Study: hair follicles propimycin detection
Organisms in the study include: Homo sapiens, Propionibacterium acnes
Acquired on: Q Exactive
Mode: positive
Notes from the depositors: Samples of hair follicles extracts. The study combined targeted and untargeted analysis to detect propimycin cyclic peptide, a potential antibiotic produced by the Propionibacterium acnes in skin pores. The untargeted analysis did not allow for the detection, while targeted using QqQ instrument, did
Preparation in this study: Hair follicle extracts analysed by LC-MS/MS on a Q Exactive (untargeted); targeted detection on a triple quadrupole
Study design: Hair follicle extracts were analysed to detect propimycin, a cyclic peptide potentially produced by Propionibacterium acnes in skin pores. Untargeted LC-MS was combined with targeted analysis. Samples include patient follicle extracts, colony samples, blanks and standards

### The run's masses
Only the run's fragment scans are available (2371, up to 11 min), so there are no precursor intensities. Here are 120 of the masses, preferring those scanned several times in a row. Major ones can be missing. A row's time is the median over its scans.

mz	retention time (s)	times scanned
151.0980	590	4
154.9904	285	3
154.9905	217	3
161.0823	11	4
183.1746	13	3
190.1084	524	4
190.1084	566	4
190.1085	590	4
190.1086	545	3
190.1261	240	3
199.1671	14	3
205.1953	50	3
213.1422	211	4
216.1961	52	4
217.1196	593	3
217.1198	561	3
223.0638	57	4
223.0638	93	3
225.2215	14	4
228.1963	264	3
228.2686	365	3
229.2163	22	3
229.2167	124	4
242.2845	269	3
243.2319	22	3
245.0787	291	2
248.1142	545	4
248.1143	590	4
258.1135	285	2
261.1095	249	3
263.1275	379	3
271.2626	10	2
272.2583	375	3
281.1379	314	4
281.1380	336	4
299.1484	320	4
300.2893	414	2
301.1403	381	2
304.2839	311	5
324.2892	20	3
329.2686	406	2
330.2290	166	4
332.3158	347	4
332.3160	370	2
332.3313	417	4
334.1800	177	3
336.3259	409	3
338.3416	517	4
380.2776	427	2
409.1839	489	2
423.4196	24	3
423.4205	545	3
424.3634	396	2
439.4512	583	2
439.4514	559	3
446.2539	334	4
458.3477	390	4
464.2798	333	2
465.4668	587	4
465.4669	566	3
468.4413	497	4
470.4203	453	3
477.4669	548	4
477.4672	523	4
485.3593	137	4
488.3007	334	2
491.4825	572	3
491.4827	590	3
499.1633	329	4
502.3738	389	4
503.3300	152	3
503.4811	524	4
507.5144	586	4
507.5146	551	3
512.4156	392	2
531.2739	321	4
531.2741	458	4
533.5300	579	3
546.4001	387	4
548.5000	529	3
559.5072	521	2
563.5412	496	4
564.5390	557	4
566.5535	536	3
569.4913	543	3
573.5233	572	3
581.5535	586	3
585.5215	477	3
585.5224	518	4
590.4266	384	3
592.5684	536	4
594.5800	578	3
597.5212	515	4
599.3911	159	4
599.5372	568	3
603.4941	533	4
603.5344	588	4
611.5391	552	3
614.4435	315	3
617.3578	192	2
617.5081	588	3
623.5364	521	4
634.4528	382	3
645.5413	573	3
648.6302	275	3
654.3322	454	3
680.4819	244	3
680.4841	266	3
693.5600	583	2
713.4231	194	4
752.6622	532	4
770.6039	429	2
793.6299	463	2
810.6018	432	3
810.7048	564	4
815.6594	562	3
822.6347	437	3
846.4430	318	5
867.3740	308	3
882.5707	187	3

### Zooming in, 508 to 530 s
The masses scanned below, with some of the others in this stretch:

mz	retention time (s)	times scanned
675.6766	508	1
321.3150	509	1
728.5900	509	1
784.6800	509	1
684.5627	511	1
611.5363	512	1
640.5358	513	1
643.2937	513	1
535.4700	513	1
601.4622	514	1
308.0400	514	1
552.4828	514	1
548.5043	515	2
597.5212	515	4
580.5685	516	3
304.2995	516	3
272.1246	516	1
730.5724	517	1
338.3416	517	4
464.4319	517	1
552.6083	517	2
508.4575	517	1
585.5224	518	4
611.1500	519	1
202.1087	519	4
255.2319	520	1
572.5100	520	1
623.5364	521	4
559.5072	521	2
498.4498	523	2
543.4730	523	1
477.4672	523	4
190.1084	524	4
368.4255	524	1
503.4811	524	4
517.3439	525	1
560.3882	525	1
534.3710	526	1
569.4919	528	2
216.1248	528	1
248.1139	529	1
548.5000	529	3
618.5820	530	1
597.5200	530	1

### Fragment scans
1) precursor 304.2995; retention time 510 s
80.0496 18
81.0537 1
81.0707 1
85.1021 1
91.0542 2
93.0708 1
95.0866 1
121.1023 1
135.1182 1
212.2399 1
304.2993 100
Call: [M]+ of C21H38N: Cetylpyridinium, CCCCCCCCCCCCCCCC[n+]1ccccc1, or an isomer much like it. Confidence 0.95. Likely class: Pyridines and derivatives.
Fragment ions: 304.2993 = C21H38N+ (precursor); 93.0708 = C7H9+; 91.0542 = C7H7+; 85.1021 = C6H13+; 81.0707 = C6H9+; 80.0496 = C5H6N+

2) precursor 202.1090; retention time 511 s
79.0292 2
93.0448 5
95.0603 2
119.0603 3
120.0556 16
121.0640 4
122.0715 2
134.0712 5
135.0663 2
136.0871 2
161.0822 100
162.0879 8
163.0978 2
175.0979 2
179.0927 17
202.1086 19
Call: The ion is C10H12N5+. Confidence 0.99.
Fragment ions: 202.1086 = C10H12N5+ (precursor); 161.0822 = C8H9N4+ loss of C2H3N; 134.0712 = C7H8N3+ loss of C3H4N2; 120.0556 = C6H6N3+ loss of C4H6N2; 93.0448 = C5H5N2+

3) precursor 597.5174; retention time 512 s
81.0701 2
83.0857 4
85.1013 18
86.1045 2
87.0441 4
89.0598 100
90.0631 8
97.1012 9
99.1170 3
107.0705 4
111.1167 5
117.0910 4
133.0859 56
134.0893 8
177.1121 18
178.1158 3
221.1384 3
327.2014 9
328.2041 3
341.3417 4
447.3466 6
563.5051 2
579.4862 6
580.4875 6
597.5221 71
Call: Tentatively CCCCCCCCCCCCCCCCCCOCCOCCOCCOCCOCCOCCOCCO or a related isomer (C32H66O8, [M+NH4]+). Confidence 0.56. Likely class: Organooxygen compounds. What was isolated is the M+1 isotope of that ion.

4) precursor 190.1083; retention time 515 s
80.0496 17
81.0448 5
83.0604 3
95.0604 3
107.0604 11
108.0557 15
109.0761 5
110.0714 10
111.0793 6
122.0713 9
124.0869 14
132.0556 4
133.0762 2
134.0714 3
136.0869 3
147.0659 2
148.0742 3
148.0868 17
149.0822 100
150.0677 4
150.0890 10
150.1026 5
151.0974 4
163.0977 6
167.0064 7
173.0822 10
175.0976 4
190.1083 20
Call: The ion is C9H12N5+. Confidence 0.97.
Fragment ions: 190.1083 = C9H12N5+ (precursor); 173.0822 = C9H9N4+ loss of NH3; 163.0977 = C8H11N4+ loss of HCN; 150.1026 = C8H12N3+ loss of CN2; 149.0822 = C7H9N4+ loss of C2H3N; 148.0868 = C8H10N3+ loss of CH2N2; 132.0556 = C7H6N3+ loss of C2H6N2; 124.0869 = C6H10N3+ loss of C3H2N2; 122.0713 = C6H8N3+ loss of C3H4N2; 110.0714 = C5H8N3+ loss of C4H4N2; 109.0761 = C6H9N2+ loss of C3H3N3; 108.0557 = C5H6N3+ loss of C4H6N2; 107.0604 = C6H7N2+ loss of C3H5N3; 81.0448 = C4H5N2+; 80.0496 = C5H6N+

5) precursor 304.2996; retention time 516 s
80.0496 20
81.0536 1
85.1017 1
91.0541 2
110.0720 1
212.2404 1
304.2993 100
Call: [M]+ of C21H38N: Cetylpyridinium, CCCCCCCCCCCCCCCC[n+]1ccccc1, or an isomer much like it. Confidence 0.97. Likely class: Pyridines and derivatives.
Fragment ions: 304.2993 = C21H38N+ (precursor); 91.0541 = C7H7+; 80.0496 = C5H6N+

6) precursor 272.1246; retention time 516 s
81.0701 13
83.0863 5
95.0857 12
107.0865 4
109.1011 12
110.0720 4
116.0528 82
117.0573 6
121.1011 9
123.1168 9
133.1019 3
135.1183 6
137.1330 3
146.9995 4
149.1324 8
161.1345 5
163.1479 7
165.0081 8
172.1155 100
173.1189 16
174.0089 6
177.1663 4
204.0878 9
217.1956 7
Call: Fragments with one fitting formula: 163.1479 C12H19+, 149.1324 C11H17+, 109.1011 C8H13+, 95.0857 C7H11+, 83.0863 C6H11+, 81.0701 C6H9+. Ranked ion formulas (unconfirmed): C12H22N3S2+ 0.11. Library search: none.

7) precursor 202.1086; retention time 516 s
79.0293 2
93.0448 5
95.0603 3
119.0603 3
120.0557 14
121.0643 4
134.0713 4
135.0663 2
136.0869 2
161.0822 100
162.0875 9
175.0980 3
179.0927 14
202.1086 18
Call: The ion is C10H12N5+. Confidence 0.99.
Fragment ions: 202.1086 = C10H12N5+ (precursor); 161.0822 = C8H9N4+ loss of C2H3N; 134.0713 = C7H8N3+ loss of C3H4N2; 120.0557 = C6H6N3+ loss of C4H6N2; 93.0448 = C5H5N2+

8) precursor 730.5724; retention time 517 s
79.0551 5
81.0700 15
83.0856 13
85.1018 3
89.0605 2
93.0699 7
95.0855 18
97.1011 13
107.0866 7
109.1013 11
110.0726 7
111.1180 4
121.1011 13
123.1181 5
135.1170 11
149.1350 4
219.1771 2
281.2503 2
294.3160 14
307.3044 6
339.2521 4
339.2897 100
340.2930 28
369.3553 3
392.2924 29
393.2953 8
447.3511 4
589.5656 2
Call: The ion is C41H81NO7P+. Confidence 0.99. Likely class: Glycerophospholipids.
Fragment ions: 392.2924 = C20H43NO4P+; 339.2897 = C21H39O3+; 294.3160 = C20H40N+; 109.1013 = C8H13+; 97.1011 = C7H13+; 95.0855 = C7H11+; 93.0699 = C7H9+; 83.0856 = C6H11+; 81.0700 = C6H9+; 79.0551 = C6H7+

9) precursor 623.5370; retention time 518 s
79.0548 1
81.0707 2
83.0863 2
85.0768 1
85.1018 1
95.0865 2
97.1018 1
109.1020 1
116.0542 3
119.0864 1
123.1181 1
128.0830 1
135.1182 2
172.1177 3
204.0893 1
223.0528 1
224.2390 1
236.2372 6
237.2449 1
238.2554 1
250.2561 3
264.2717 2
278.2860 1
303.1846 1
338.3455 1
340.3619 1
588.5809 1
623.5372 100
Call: Fragments with one fitting formula: 119.0864 C9H11+, 109.1020 C8H13+, 97.1018 C7H13+, 95.0865 C7H11+, 85.1018 C6H13+, 85.0768 C4H9N2+, 83.0863 C6H11+, 81.0707 C6H9+, 79.0548 C6H7+. No formula scored well. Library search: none.

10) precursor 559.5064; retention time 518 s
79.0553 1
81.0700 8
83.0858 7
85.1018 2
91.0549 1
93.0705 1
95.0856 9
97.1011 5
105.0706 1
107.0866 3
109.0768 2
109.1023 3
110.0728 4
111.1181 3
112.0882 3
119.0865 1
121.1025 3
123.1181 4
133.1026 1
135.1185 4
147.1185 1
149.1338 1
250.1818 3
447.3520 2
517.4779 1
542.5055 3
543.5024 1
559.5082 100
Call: Fragments with one fitting formula: 119.0865 C9H11+, 109.0768 C6H9N2+, 105.0706 C8H9+, 97.1011 C7H13+, 95.0856 C7H11+, 93.0705 C7H9+, 91.0549 C7H7+, 85.1018 C6H13+, 83.0858 C6H11+, 81.0700 C6H9+, 79.0553 C6H7+. Ranked ion formulas (unconfirmed): C37H67O3+ 0.14. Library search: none.

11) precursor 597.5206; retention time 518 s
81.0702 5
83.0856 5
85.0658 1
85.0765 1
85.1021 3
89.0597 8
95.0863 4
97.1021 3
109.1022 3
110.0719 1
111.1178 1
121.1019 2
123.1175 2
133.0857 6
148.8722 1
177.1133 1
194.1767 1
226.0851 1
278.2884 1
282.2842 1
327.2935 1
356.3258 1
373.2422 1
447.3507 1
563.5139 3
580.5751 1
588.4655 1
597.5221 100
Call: Best ion formula, uncertain: C35H69N2O5+. Confidence 0.60.
Fragment ions: 597.5221 = C35H69N2O5+ (precursor); 327.2935 = C23H37N+•; 111.1178 = C8H15+; 109.1022 = C8H13+; 97.1021 = C7H13+; 95.0863 = C7H11+; 85.1021 = C6H13+; 85.0765 = C4H9N2+; 85.0658 = C5H9O+; 83.0856 = C6H11+; 81.0702 = C6H9+
Possible structures for C35H65NO5 [M+NH4]+ (probability): 2-[9-[(Z)-tridec-9-enoyl]oxyicosanoylamino]acetic acid, CCCC=CCCCCCCCC(=O)OC(CCCCCCCCCCC)CCCCCCCC(=O)NCC(=O)O (0.10); 2-[9-[(Z)-tetradec-9-enoyl]oxynonadecanoylamino]acetic acid, CCCCC=CCCCCCCCC(=O)OC(CCCCCCCCCC)CCCCCCCC(=O)NCC(=O)O (0.06); 2-[9-[(Z)-pentadec-9-enoyl]oxyoctadecanoylamino]acetic acid, CCCCCC=CCCCCCCCC(=O)OC(CCCCCCCCC)CCCCCCCC(=O)NCC(=O)O (0.03); 2-[[(Z)-9-undecanoyloxydocos-13-enoyl]amino]acetic acid, CCCCCCCCC=CCCCC(CCCCCCCC(=O)NCC(=O)O)OC(=O)CCCCCCCCCC (0.03); something else (0.78)

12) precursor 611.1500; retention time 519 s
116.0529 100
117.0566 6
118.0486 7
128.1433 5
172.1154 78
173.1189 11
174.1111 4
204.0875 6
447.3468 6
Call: No formula scored well. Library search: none.

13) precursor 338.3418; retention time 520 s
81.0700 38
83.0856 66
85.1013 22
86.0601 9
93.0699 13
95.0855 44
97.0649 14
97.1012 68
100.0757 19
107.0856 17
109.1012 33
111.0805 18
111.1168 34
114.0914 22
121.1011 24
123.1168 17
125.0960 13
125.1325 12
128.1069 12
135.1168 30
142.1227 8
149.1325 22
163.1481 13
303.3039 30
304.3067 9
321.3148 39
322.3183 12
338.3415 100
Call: C22H44NO+; most likely C22H43NO as [M+H]+. No structure assigned. Confidence 0.98. Likely class: Fatty Acyls.
Fragment ions: 338.3415 = C22H44NO+ (precursor); 321.3148 = C22H41O+ loss of NH3; 303.3039 = C22H39+ loss of H2O + NH3; 163.1481 = C12H19+; 149.1325 = C11H17+; 142.1227 = C8H16NO+; 128.1069 = C7H14NO+; 125.1325 = C9H17+; 125.0960 = C8H13O+; 114.0914 = C6H12NO+; 111.1168 = C8H15+; 111.0805 = C7H11O+; 109.1012 = C8H13+; 107.0856 = C8H11+; 100.0757 = C5H10NO+; 97.1012 = C7H13+; 97.0649 = C6H9O+; 95.0855 = C7H11+; 93.0699 = C7H9+; 86.0601 = C4H8NO+; 85.1013 = C6H13+; 83.0856 = C6H11+; 81.0700 = C6H9+

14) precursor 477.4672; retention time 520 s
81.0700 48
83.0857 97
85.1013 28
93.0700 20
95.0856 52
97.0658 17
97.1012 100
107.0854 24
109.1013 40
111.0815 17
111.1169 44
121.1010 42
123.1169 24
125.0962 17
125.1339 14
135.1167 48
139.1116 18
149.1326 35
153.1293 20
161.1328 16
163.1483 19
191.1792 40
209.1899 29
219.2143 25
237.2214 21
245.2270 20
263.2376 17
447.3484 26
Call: C32H61O2+; most likely C32H60O2 as [M+H]+. No structure assigned. Confidence 0.89. Likely class: Fatty Acyls.
Fragment ions: 263.2376 = C18H31O+; 245.2270 = C18H29+; 237.2214 = C16H29O+; 209.1899 = C14H25O+; 191.1792 = C14H23+; 163.1483 = C12H19+; 161.1328 = C12H17+; 149.1326 = C11H17+; 139.1116 = C9H15O+; 125.0962 = C8H13O+; 111.1169 = C8H15+; 109.1013 = C8H13+; 107.0854 = C8H11+; 97.1012 = C7H13+; 97.0658 = C6H9O+; 95.0856 = C7H11+; 93.0700 = C7H9+; 85.1013 = C6H13+; 83.0857 = C6H11+; 81.0700 = C6H9+
Possible structures for C32H60O2 [M+H]+ (probability): tetradecyl (8Z,11Z)-octadeca-8,11-dienoate, CCCCCCC=CCC=CCCCCCCC(=O)OCCCCCCCCCCCCCC (0.28); 11-methyltridecyl (9Z,12Z)-octadeca-9,12-dienoate, CCCCCC=CCC=CCCCCCCCC(=O)OCCCCCCCCCCC(C)CC (0.09); 12-methyltridecyl (9Z,12Z)-octadeca-9,12-dienoate, CCCCCC=CCC=CCCCCCCCC(=O)OCCCCCCCCCCCC(C)C (0.04); something else (0.59)

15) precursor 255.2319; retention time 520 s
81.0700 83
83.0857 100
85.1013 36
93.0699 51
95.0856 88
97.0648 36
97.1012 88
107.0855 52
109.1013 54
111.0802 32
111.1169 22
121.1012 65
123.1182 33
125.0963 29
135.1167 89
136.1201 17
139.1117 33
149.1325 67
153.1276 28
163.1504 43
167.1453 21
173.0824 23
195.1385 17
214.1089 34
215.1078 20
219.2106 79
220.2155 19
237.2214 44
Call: The ion is C16H31O2+. Confidence 1.00. Likely class: Fatty Acyls.
Fragment ions: 237.2214 = C16H29O+ loss of H2O; 219.2106 = C16H27+ loss of 2 H2O; 153.1276 = C10H17O+; 139.1117 = C9H15O+; 125.0963 = C8H13O+; 111.1169 = C8H15+; 111.0802 = C7H11O+; 109.1013 = C8H13+; 107.0855 = C8H11+; 97.1012 = C7H13+; 97.0648 = C6H9O+; 95.0856 = C7H11+; 93.0699 = C7H9+; 85.1013 = C6H13+; 83.0857 = C6H11+; 81.0700 = C6H9+

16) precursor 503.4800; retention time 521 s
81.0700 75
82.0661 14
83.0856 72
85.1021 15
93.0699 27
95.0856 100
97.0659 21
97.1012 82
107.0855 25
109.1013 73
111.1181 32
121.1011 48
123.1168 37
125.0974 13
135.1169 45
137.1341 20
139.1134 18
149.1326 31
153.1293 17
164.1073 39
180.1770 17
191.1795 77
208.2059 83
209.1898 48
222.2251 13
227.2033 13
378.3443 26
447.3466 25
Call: Tentatively the lipid FA 34:3 (C34H62O2, [M+H]+). Confidence 0.51.
Fragment ions: 209.1898 = C14H25O+; 191.1795 = C14H23+; 149.1326 = C11H17+; 109.1013 = C8H13+; 107.0855 = C8H11+; 97.1012 = C7H13+; 95.0856 = C7H11+; 93.0699 = C7H9+; 85.1021 = C6H13+; 83.0856 = C6H11+; 81.0700 = C6H9+

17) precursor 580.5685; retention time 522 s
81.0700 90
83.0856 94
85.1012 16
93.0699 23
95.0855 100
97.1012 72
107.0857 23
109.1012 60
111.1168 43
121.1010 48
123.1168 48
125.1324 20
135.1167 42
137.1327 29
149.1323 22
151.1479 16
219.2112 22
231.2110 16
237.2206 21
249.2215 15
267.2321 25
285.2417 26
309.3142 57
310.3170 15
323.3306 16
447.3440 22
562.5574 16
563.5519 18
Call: C37H74NO3+ fits the precursor's mass; [M+H]+ of C37H73NO3. Structure not assigned.
Fragment ions: 562.5574 = C37H72NO2+ loss of H2O; 323.3306 = C22H43O+; 309.3142 = C21H41O+; 285.2417 = C17H33O3+; 267.2321 = C17H31O2+; 249.2215 = C17H29O+; 237.2206 = C16H29O+; 231.2110 = C17H27+; 219.2112 = C16H27+; 151.1479 = C11H19+; 149.1323 = C11H17+; 137.1327 = C10H17+; 125.1324 = C9H17+; 111.1168 = C8H15+; 109.1012 = C8H13+; 107.0857 = C8H11+; 97.1012 = C7H13+; 95.0855 = C7H11+; 93.0699 = C7H9+; 85.1012 = C6H13+; 83.0856 = C6H11+; 81.0700 = C6H9+

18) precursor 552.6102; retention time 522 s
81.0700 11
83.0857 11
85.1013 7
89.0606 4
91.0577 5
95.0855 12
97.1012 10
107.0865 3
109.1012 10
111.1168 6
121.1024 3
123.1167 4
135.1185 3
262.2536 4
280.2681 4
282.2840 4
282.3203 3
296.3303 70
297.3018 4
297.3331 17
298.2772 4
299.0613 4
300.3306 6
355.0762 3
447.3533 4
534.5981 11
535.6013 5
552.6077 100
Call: Best ion formula, uncertain: C37H78NO+. A better scan would help confirm this. Confidence 0.61.
Fragment ions: 552.6077 = C37H78NO+ (precursor); 534.5981 = C37H76N+ loss of H2O; 296.3303 = C20H42N+; 111.1168 = C8H15+; 109.1012 = C8H13+; 97.1012 = C7H13+; 95.0855 = C7H11+; 85.1013 = C6H13+; 83.0857 = C6H11+; 81.0700 = C6H9+

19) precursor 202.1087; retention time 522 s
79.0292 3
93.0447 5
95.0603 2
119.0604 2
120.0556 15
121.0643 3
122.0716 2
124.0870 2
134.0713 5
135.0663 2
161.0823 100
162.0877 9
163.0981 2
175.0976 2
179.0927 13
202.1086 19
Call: The ion is C10H12N5+. Confidence 0.99.
Fragment ions: 202.1086 = C10H12N5+ (precursor); 161.0823 = C8H9N4+ loss of C2H3N; 134.0713 = C7H8N3+ loss of C3H4N2; 120.0556 = C6H6N3+ loss of C4H6N2; 93.0447 = C5H5N2+

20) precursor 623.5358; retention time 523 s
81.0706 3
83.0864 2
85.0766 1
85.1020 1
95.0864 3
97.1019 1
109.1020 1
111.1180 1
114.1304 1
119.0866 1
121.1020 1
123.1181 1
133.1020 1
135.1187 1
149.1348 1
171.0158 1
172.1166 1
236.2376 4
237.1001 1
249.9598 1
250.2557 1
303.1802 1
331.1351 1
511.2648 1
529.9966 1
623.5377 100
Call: Fragments with one fitting formula: 133.1020 C10H13+, 119.0866 C9H11+, 109.1020 C8H13+, 97.1019 C7H13+, 95.0864 C7H11+, 85.1020 C6H13+, 85.0766 C4H9N2+, 83.0864 C6H11+, 81.0706 C6H9+. Ranked ion formulas (unconfirmed): C37H71N2O5+ 0.35. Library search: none.

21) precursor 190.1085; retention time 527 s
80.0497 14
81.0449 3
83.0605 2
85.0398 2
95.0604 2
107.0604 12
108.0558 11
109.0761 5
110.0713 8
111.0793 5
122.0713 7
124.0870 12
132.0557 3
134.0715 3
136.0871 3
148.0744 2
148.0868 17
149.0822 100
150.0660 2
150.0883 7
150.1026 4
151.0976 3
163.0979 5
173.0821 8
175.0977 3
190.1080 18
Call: The ion is C9H12N5+. Confidence 0.97.
Fragment ions: 190.1080 = C9H12N5+ (precursor); 173.0821 = C9H9N4+ loss of NH3; 163.0979 = C8H11N4+ loss of HCN; 149.0822 = C7H9N4+ loss of C2H3N; 148.0868 = C8H10N3+ loss of CH2N2; 124.0870 = C6H10N3+ loss of C3H2N2; 122.0713 = C6H8N3+ loss of C3H4N2; 110.0713 = C5H8N3+ loss of C4H4N2; 109.0761 = C6H9N2+ loss of C3H3N3; 108.0558 = C5H6N3+ loss of C4H6N2; 107.0604 = C6H7N2+ loss of C3H5N3; 80.0497 = C5H6N+

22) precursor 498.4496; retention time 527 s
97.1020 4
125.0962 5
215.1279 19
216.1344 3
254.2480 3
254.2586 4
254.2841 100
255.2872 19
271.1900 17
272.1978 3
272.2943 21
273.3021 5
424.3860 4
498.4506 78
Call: The ion is C30H60NO4+. Confidence 0.94. Likely class: Fatty Acyls.
Fragment ions: 498.4506 = C30H60NO4+ (precursor); 272.2943 = C17H38NO+; 271.1900 = C15H27O4+; 254.2841 = C17H36N+; 215.1279 = C11H19O4+; 125.0962 = C8H13O+; 97.1020 = C7H13+

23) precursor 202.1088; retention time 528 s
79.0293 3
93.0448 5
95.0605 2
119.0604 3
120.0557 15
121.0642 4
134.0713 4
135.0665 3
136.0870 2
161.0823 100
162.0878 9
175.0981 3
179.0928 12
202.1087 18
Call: The ion is C10H12N5+. Confidence 0.99.
Fragment ions: 202.1087 = C10H12N5+ (precursor); 161.0823 = C8H9N4+ loss of C2H3N; 134.0713 = C7H8N3+ loss of C3H4N2; 120.0557 = C6H6N3+ loss of C4H6N2; 93.0448 = C5H5N2+

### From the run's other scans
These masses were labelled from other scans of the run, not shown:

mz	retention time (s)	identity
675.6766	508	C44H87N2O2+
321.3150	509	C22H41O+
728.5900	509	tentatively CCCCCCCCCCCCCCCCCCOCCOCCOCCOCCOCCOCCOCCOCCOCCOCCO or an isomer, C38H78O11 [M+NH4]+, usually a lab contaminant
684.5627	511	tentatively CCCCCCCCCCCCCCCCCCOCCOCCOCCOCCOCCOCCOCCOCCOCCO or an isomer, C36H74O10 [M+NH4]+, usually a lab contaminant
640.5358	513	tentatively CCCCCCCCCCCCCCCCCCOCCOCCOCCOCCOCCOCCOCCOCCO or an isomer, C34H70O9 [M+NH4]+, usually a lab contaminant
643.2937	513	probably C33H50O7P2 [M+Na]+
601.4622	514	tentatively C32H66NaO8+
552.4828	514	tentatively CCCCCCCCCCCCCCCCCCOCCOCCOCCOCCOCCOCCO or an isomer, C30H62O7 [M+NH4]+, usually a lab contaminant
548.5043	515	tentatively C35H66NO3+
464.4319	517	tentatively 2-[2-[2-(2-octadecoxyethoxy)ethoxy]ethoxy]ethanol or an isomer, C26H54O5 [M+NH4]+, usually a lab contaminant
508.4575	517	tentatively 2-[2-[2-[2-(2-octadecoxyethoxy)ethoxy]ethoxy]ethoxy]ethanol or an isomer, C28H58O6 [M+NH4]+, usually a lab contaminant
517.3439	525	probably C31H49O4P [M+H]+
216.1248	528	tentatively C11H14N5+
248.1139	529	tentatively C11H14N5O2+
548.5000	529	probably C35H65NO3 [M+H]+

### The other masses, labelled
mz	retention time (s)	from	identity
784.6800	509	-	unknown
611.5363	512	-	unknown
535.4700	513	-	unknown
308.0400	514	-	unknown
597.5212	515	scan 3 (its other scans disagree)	perhaps an isotope peak of C32H70NO8+
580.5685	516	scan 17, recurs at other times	probably C37H73NO3 [M+H]+ (perhaps background, or a peak's tail)
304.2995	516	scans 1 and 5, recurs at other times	Cetylpyridinium or an isomer, C21H38N [M]+, usually a lab contaminant (perhaps background, or a peak's tail)
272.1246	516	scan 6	unknown
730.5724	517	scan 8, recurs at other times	C41H81NO7P+ (perhaps background, or a peak's tail)
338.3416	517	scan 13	probably C22H43NO [M+H]+
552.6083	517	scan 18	tentatively C37H78NO+
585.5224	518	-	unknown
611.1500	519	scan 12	unknown
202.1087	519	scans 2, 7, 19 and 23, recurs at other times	C10H12N5+ (perhaps background, or a peak's tail)
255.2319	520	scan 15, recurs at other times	C16H31O2+ (perhaps background, or a peak's tail)
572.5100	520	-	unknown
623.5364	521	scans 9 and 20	unknown
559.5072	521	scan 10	unknown
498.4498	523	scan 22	C30H60NO4+
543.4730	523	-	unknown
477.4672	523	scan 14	probably C32H60O2 [M+H]+
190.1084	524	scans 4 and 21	C9H12N5+
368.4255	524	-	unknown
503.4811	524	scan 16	tentatively FA 34:3, C34H62O2 [M+H]+
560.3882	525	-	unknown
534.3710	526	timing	probably [M+NH4]+ of the molecule that gives 517.3439 (C31H49O4P)
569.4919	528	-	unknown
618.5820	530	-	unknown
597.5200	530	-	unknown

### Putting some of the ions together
- At 525 s, 2 masses probably come from one molecule, C31H49O4P: 517.3439 [M+H]+ and 534.3710 [M+NH4]+.